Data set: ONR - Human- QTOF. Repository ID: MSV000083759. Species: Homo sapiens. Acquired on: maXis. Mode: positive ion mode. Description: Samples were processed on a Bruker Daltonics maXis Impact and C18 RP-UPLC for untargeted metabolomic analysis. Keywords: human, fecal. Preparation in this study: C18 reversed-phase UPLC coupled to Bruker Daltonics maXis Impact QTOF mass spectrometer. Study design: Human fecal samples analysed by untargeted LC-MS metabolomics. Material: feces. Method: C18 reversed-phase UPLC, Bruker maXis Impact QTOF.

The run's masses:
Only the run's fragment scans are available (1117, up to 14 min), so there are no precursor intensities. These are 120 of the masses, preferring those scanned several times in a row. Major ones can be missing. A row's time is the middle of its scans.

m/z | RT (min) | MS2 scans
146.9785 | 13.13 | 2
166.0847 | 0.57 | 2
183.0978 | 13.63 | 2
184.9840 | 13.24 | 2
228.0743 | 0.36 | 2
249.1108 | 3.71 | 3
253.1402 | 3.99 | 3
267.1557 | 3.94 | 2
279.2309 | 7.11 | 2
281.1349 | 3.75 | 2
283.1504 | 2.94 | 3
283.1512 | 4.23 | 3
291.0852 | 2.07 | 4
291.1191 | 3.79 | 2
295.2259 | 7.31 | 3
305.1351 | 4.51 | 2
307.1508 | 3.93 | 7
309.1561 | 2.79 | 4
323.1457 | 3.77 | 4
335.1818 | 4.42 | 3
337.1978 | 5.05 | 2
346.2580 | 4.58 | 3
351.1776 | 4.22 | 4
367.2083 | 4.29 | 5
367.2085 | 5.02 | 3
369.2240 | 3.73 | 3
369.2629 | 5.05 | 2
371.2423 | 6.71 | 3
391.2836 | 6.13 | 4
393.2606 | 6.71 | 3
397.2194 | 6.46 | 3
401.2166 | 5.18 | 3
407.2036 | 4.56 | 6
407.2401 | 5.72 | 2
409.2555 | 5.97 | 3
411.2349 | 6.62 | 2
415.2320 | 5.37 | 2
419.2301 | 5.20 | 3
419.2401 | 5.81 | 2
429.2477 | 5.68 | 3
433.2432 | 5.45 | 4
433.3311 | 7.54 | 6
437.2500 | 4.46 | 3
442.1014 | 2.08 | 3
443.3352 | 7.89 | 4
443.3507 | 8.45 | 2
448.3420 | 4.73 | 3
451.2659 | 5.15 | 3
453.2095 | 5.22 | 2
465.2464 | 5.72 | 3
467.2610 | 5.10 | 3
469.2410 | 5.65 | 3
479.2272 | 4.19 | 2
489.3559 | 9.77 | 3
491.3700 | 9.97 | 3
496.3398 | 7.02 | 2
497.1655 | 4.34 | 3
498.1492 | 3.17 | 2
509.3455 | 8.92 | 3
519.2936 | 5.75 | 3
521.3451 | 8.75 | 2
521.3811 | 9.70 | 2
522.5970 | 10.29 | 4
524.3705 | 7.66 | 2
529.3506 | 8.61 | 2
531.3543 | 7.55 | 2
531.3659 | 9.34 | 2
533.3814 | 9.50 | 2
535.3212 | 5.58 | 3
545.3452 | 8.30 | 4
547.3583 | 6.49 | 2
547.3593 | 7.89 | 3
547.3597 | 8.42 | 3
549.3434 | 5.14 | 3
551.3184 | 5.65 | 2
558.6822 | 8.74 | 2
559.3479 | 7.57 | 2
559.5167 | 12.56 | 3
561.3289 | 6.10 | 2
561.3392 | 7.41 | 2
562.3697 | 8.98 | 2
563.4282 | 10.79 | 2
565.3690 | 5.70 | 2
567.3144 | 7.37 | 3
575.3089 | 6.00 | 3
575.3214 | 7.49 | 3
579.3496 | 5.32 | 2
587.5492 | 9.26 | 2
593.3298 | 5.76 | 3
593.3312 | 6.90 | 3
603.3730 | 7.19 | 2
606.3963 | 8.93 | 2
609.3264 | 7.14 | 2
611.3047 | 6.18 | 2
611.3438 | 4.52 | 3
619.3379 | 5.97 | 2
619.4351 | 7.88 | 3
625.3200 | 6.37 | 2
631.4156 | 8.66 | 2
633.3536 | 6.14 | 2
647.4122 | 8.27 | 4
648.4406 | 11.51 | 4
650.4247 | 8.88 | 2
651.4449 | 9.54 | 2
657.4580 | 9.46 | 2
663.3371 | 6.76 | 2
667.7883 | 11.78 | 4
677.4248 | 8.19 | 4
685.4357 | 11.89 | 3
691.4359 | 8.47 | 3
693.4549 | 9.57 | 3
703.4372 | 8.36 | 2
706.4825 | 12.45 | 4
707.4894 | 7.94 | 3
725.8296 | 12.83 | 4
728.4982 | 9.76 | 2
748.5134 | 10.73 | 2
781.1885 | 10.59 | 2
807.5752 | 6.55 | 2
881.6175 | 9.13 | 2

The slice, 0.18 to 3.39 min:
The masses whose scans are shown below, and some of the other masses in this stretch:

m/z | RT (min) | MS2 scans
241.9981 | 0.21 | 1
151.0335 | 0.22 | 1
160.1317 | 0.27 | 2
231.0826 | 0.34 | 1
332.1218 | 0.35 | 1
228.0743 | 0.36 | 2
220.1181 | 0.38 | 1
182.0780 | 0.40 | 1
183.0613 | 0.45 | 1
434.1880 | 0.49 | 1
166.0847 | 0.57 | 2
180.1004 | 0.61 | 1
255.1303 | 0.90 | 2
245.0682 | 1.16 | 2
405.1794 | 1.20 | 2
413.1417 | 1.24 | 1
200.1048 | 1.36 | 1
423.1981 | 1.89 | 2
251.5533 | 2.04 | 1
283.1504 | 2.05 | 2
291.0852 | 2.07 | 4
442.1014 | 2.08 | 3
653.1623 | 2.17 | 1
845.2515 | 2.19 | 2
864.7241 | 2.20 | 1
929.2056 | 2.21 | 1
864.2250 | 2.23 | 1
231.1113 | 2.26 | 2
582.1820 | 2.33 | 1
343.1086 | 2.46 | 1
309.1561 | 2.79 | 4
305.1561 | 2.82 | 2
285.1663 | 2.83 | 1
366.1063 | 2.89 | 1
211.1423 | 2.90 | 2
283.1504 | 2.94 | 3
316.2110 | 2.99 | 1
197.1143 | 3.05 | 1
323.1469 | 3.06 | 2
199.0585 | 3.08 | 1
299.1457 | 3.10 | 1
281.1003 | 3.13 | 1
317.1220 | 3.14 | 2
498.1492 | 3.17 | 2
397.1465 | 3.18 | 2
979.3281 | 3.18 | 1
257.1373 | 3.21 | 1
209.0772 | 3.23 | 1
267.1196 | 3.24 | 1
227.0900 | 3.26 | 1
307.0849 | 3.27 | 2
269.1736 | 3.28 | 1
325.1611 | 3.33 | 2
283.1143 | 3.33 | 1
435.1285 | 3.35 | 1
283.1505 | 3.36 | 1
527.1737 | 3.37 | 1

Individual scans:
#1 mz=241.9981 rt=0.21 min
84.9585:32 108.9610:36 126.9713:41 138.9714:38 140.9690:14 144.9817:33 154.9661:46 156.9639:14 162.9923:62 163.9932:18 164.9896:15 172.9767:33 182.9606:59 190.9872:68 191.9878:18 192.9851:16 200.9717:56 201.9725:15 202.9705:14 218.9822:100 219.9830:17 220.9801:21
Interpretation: Likely inorganic or metal-containing ion.

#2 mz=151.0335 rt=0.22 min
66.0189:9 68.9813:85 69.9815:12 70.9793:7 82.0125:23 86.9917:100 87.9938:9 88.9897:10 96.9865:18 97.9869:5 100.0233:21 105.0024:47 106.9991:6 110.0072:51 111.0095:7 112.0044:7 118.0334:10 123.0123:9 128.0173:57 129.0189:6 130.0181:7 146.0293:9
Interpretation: Reads as magnesium adduct ion (MgC5H7N2O2+).

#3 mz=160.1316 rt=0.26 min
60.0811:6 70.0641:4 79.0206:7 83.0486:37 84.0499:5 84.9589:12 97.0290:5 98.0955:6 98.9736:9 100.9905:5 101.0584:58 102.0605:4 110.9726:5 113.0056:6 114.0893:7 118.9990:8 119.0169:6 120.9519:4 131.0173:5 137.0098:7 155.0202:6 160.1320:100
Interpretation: Precursor loses C2H6O to 114.0893, C3H9N to 101.0584. Small ions: 98.0955 C6H12N+, 70.0641 C4H8N+, 60.0811 C3H10N+.

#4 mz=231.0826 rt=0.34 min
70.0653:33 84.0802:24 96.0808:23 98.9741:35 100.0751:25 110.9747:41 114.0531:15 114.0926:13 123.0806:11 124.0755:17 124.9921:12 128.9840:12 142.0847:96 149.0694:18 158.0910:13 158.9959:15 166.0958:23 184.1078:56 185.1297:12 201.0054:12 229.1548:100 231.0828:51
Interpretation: Small ions: 114.0531 C5H8NO2+.

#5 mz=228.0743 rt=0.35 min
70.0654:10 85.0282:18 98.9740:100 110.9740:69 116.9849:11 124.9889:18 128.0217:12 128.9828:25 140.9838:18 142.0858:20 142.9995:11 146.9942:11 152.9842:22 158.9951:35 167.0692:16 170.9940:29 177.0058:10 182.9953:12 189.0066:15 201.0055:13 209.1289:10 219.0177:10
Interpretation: Reads as calcium adduct ion (CaC5H18NO6+).

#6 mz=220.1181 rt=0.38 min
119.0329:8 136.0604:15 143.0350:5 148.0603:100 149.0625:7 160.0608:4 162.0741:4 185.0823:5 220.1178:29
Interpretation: Likely Zeatin, CC(=CCNc1nc[nH]c2ncnc1-2)CO (C10H13N5O, [M+H]+). A better scan would help confirm this.
Peak assignments: 220.1178 C10H14N5O+ (precursor); 160.0608 C7H6N5+ loss of C3H8O; 148.0603 C6H6N5+ from *CNc1nc[nH]c2ncnc1-2; 136.0604 C5H6N5+ protonated adenine
Ranked candidates for C10H13N5O [M+H]+: 84% Zeatin, CC(=CCNc1nc[nH]c2ncnc1-2)CO; 16% none of these

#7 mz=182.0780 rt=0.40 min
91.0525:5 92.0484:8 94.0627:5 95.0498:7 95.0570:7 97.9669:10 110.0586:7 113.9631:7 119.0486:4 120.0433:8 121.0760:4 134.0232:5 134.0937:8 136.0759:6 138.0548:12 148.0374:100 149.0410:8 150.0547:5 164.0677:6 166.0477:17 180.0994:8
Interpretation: Best ion formula, uncertain: C7H13NNaO3+. This spectrum alone may not be enough to confirm it.

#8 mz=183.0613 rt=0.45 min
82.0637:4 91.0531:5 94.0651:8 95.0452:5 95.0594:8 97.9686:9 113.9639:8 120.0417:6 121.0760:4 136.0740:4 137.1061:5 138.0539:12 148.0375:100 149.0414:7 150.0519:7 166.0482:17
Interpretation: Small ions: 138.0539 C7H8NO2+.

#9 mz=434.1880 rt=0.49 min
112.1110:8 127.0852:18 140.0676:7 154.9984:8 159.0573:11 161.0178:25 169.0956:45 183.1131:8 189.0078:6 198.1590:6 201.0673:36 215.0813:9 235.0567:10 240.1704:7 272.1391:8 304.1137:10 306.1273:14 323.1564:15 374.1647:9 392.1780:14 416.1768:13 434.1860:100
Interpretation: Best ion formula, uncertain: C17H32N5O4S2+.
Peak assignments: 434.1860 C17H32N5O4S2+ (precursor); 416.1768 C17H30N5O3S2+ loss of H2O; 374.1647 C15H28N5O2S2+ loss of C2H4O2; 306.1273 C12H24N3O2S2+; 272.1391 C12H22N3O2S+; 215.0813 C7H13N5OS+•; 198.1590 C10H20N3O+; 169.0956 C8H13N2O2+; 161.0178 C5H9N2S2+; 159.0573 C6H11N2OS+; 140.0676 C5H8N4O+•; 127.0852 C6H11N2O+; 112.1110 C7H14N+

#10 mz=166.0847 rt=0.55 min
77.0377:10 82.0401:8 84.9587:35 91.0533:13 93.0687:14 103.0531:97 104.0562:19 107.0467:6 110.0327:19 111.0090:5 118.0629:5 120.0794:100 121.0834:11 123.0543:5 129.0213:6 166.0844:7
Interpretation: Likely Phenylalanine, NC(Cc1ccccc1)C(=O)O (C9H11NO2, [M+H]+).
Peak assignments: 166.0844 C9H12NO2+ (precursor); 120.0794 C8H10N+ phenylalanine immonium; 118.0629 C8H8N+ loss of CH4O2; 103.0531 C8H7+ loss of CH5NO2; 93.0687 C7H9+ from *Cc1ccccc1; 91.0533 C7H7+ benzyl/tropylium; 77.0377 C6H5+ phenyl
Ranked candidates for C9H11NO2 [M+H]+: 83% Phenylalanine, NC(Cc1ccccc1)C(=O)O; 17% none of these

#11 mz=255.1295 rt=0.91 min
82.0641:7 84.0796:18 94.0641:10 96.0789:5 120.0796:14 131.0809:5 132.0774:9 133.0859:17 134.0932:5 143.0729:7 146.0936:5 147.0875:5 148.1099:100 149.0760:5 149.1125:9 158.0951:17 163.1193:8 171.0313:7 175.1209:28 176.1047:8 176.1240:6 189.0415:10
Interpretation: Small ions: 84.0796 C5H10N+, 82.0641 C5H8N+.

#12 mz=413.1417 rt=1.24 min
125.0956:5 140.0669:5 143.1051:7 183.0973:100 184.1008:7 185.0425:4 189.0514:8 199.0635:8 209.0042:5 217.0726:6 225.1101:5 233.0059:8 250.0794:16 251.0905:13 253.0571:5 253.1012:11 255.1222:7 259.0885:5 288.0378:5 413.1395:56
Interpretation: Tentatively COc1cc(CC(O)CO)cc(OC)c1OC1OC(CO)C(O)C(O)C1O or a related isomer (C17H26O10, [M+Na]+). A better scan would help confirm this.
Peak assignments: 413.1395 C17H26NaO10+ (precursor); 253.1012 C11H18NaO5+; 251.0905 C13H15O5+; 250.0794 C11H15NaO5+•; 225.1101 C12H17O4+; 209.0042 C7H6NaO6+; 189.0514 C9H10NaO3+; 185.0425 C8H9O5+; 183.0973 C8H16NaO3+; 143.1051 C8H15O2+; 125.0956 C8H13O+

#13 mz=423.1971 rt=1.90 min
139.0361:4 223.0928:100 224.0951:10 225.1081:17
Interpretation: Best ion formula, uncertain: C20H32NaO8+.
Peak assignments: 225.1081 C10H18NaO4+; 139.0361 C5H8NaO3+

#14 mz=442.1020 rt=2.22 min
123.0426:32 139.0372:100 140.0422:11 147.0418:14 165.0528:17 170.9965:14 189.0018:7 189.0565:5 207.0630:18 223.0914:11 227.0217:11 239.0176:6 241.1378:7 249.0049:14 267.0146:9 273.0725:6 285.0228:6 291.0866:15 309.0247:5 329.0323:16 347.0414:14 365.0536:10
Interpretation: No confident match or formula.

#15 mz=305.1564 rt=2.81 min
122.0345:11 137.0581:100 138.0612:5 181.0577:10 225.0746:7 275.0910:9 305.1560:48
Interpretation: Likely Hexaethylene glycol, OCCOCCOCCOCCOCCOCCO (C12H26O7, [M+Na]+). Class: Organooxygen compounds. This ion alone may not settle the call.
Peak assignments: 305.1560 C12H26NaO7+ (precursor); 137.0581 C8H9O2+; 122.0345 C7H6O2+•

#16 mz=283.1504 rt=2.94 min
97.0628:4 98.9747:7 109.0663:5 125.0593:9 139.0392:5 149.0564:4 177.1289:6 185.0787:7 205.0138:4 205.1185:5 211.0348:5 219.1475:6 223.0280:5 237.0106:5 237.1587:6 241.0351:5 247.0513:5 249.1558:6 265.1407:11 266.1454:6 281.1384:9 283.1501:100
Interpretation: Best ion formula, uncertain: C13H24NaO5+. A better scan would help confirm this.

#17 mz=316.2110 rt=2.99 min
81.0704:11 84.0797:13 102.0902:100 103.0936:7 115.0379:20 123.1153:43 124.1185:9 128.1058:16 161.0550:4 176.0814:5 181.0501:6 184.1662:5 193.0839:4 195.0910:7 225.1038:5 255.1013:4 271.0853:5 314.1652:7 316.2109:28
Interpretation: Best ion formula, uncertain: C16H30NO5+.
Peak assignments: 316.2109 C16H30NO5+ (precursor); 128.1058 C7H14NO+; 123.1153 C9H15+; 115.0379 C5H7O3+; 102.0902 C5H12NO+; 84.0797 C5H10N+
Ranked candidates for C16H29NO5 [M+H]+: 39% COC(=O)CCC(=O)OCCN1C(C)(C)CC(O)CC1(C)C; 61% none of these

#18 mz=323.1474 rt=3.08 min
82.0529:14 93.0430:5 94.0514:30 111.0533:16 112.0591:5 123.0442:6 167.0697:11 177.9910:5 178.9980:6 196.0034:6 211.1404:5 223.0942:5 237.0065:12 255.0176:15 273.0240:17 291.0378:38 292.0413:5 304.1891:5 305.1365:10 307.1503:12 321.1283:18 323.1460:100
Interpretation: Small ions: 93.0430 C5H5N2+.

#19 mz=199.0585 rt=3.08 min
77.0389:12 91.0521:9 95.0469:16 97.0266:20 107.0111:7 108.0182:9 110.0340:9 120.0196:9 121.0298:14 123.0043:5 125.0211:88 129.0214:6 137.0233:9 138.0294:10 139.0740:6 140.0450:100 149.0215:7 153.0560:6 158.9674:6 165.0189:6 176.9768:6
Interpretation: Likely Syringic acid, COc1cc(C(=O)O)cc(OC)c1O (C9H10O5, [M+H]+). Class: Benzene and substituted derivatives.
Peak assignments: 149.0215 C8H5O3+; 140.0450 C7H8O3+•; 138.0294 C7H6O3+•; 125.0211 C6H5O3+ loss of C3H6O2; 97.0266 C5H5O2+
Ranked candidates for C9H10O5 [M+H]+: 71% Syringic acid, COc1cc(C(=O)O)cc(OC)c1O; 29% none of these

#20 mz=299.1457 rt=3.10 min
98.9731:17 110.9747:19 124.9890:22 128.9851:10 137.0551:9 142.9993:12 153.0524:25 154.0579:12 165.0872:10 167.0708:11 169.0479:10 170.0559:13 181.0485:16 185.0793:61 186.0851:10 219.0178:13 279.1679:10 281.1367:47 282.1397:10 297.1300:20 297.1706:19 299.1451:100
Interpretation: No confident match or formula.

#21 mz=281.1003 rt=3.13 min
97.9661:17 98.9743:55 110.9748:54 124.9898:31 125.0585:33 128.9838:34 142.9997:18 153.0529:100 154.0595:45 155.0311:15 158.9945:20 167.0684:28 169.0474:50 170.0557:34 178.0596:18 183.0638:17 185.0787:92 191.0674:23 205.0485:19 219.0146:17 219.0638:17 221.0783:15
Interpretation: Likely formula C14H16O6 ([M+H]+, ion C14H17O6+).
Peak assignments: 221.0783 C12H13O4+ loss of C2H4O2; 219.0638 C12H11O4+ loss of C2H6O2; 205.0485 C11H9O4+ loss of C3H8O2; 191.0674 C11H11O3+ loss of C3H6O3; 185.0787 C9H13O4+ loss of C5H4O2; 183.0638 C9H11O4+ loss of C5H6O2; 178.0596 C10H10O3+•; 170.0557 C8H10O4+•; 169.0474 C8H9O4+; 167.0684 C9H11O3+; 153.0529 C8H9O3+; 125.0585 C7H9O2+
Ranked candidates for C14H16O6 [M+H]+: 10% COc1cc(OC2C=C(C)C(=O)O2)cc(OC)c1OC (in silico); 90% none of these

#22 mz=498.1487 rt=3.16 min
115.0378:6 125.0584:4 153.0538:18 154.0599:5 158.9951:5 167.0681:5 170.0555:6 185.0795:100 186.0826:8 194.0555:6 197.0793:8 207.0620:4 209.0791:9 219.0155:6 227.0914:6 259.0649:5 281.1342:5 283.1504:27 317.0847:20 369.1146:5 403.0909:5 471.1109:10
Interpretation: Small ions: 153.0538 C8H9O3+, 115.0378 C5H7O3+.

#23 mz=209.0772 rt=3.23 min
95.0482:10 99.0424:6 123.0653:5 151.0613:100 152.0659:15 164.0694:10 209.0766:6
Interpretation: Best ion formula, uncertain: C9H14NaO4+. This ion alone may not settle the call. Some main peaks are unassigned, so the spectrum may be mixed.

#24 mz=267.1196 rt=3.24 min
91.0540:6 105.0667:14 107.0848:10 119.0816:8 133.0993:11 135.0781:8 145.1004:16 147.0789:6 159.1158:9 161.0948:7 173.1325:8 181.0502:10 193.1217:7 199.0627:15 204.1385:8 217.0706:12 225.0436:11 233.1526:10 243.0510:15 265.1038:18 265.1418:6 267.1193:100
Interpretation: Best ion formula, uncertain: C12H20NaO5+. This spectrum alone may not be enough to confirm it.

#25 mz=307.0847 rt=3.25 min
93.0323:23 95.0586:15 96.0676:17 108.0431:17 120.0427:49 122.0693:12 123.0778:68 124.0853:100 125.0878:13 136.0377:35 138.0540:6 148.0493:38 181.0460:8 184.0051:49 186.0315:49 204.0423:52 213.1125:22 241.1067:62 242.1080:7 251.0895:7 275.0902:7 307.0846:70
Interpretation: Likely Cc1cc(C)nc(NS(=O)(=O)c2ccc(NC=O)cc2)n1 (C13H14N4O3S, [M+H]+). Class: Benzene and substituted derivatives.
Peak assignments: 307.0846 C13H15N4O3S+ (precursor); 241.1067 C13H13N4O+ loss of H2O2S; 213.1125 C12H13N4+ loss of CH2O3S; 204.0423 C6H10N3O3S+; 186.0315 C6H8N3O2S+ from *S(=O)(=O)Nc1nc(C)cc(C)n1; 184.0051 C7H6NO3S+ from *S(=O)(=O)c1ccc(NC=O)cc1; 148.0493 C7H6N3O+; 138.0540 C7H8NO2+; 136.0377 C7H6NO2+; 124.0853 C6H10N3+ from *Nc1nc(C)cc(C)n1; 123.0778 C6H9N3+•; 122.0693 C6H8N3+ from *Nc1nc(C)cc(C)n1; 120.0427 C7H6NO+ from *c1ccc(NC=O)cc1; 108.0431 C6H6NO+; 95.0586 C5H7N2+; 93.0323 C6H5O+
Ranked candidates for C13H14N4O3S [M+H]+: 71% Cc1cc(C)nc(NS(=O)(=O)c2ccc(NC=O)cc2)n1; 29% none of these

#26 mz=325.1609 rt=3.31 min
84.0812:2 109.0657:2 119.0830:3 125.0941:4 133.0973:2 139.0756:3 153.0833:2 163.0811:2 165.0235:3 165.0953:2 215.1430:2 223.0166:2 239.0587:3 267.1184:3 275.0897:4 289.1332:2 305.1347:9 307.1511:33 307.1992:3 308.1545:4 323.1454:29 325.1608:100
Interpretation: The ion is C15H26NaO6+. A better scan would help confirm this.

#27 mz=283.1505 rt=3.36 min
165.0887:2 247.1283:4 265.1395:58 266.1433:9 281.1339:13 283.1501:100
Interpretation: Best ion formula, uncertain: C13H24NaO5+. May be an in-source fragment.
Peak assignments: 283.1501 C13H24NaO5+ (precursor); 265.1395 C13H22NaO4+ loss of H2O; 165.0887 C10H13O2+

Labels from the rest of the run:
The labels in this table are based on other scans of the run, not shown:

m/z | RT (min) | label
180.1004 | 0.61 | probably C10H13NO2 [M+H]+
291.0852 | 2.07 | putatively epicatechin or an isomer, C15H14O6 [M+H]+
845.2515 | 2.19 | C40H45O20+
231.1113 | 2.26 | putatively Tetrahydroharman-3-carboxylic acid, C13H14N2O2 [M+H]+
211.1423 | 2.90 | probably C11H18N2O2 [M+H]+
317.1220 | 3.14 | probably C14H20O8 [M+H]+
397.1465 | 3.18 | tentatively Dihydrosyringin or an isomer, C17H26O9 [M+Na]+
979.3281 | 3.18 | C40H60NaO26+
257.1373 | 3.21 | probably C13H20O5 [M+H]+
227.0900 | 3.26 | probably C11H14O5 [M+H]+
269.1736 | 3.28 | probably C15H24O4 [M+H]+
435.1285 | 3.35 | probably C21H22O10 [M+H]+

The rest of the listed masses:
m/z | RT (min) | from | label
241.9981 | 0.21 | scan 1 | probably an inorganic or metal-containing ion
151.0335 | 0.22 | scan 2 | probably a magnesium adduct ion
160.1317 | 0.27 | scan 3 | not assigned
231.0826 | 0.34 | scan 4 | not assigned
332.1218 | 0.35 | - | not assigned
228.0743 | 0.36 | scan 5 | probably a calcium adduct ion
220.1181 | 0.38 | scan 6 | likely Zeatin, C10H13N5O [M+H]+
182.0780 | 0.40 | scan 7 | tentatively C7H13NNaO3+
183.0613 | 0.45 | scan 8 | not assigned
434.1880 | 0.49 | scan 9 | tentatively C17H32N5O4S2+
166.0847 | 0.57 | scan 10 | likely Phenylalanine, C9H11NO2 [M+H]+
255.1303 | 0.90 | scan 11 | not assigned
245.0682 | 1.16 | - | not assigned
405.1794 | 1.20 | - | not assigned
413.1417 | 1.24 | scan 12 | tentatively COc1cc(CC(O)CO)cc(OC)c1OC1OC(CO)C(O)C(O)C1O or an isomer, C17H26O10 [M+Na]+
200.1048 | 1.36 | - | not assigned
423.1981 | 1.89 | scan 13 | tentatively C20H32NaO8+
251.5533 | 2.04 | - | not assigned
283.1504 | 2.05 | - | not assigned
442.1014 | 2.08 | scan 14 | not assigned
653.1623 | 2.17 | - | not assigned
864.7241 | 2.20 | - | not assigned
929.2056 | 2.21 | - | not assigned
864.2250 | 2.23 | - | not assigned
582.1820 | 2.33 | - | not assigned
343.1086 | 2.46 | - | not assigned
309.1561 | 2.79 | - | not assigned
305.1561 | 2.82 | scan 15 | likely Hexaethylene glycol, C12H26O7 [M+Na]+, usually a lab contaminant
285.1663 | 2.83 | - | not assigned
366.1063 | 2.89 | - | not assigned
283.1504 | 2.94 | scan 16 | tentatively C13H24NaO5+
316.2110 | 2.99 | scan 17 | tentatively C16H30NO5+
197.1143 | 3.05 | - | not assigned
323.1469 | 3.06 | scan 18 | not assigned
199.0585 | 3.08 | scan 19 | likely Syringic acid, C9H10O5 [M+H]+
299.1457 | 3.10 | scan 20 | not assigned
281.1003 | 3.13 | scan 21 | probably C14H16O6 [M+H]+
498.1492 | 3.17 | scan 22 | not assigned
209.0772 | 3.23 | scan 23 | tentatively C9H14NaO4+ (the spectrum may be mixed)
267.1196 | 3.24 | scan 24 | tentatively C12H20NaO5+
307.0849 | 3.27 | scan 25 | likely Cc1cc(C)nc(NS(=O)(=O)c2ccc(NC=O)cc2)n1, C13H14N4O3S [M+H]+
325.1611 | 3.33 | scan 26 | probably C15H26NaO6+
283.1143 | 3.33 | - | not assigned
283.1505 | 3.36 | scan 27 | tentatively C13H24NaO5+
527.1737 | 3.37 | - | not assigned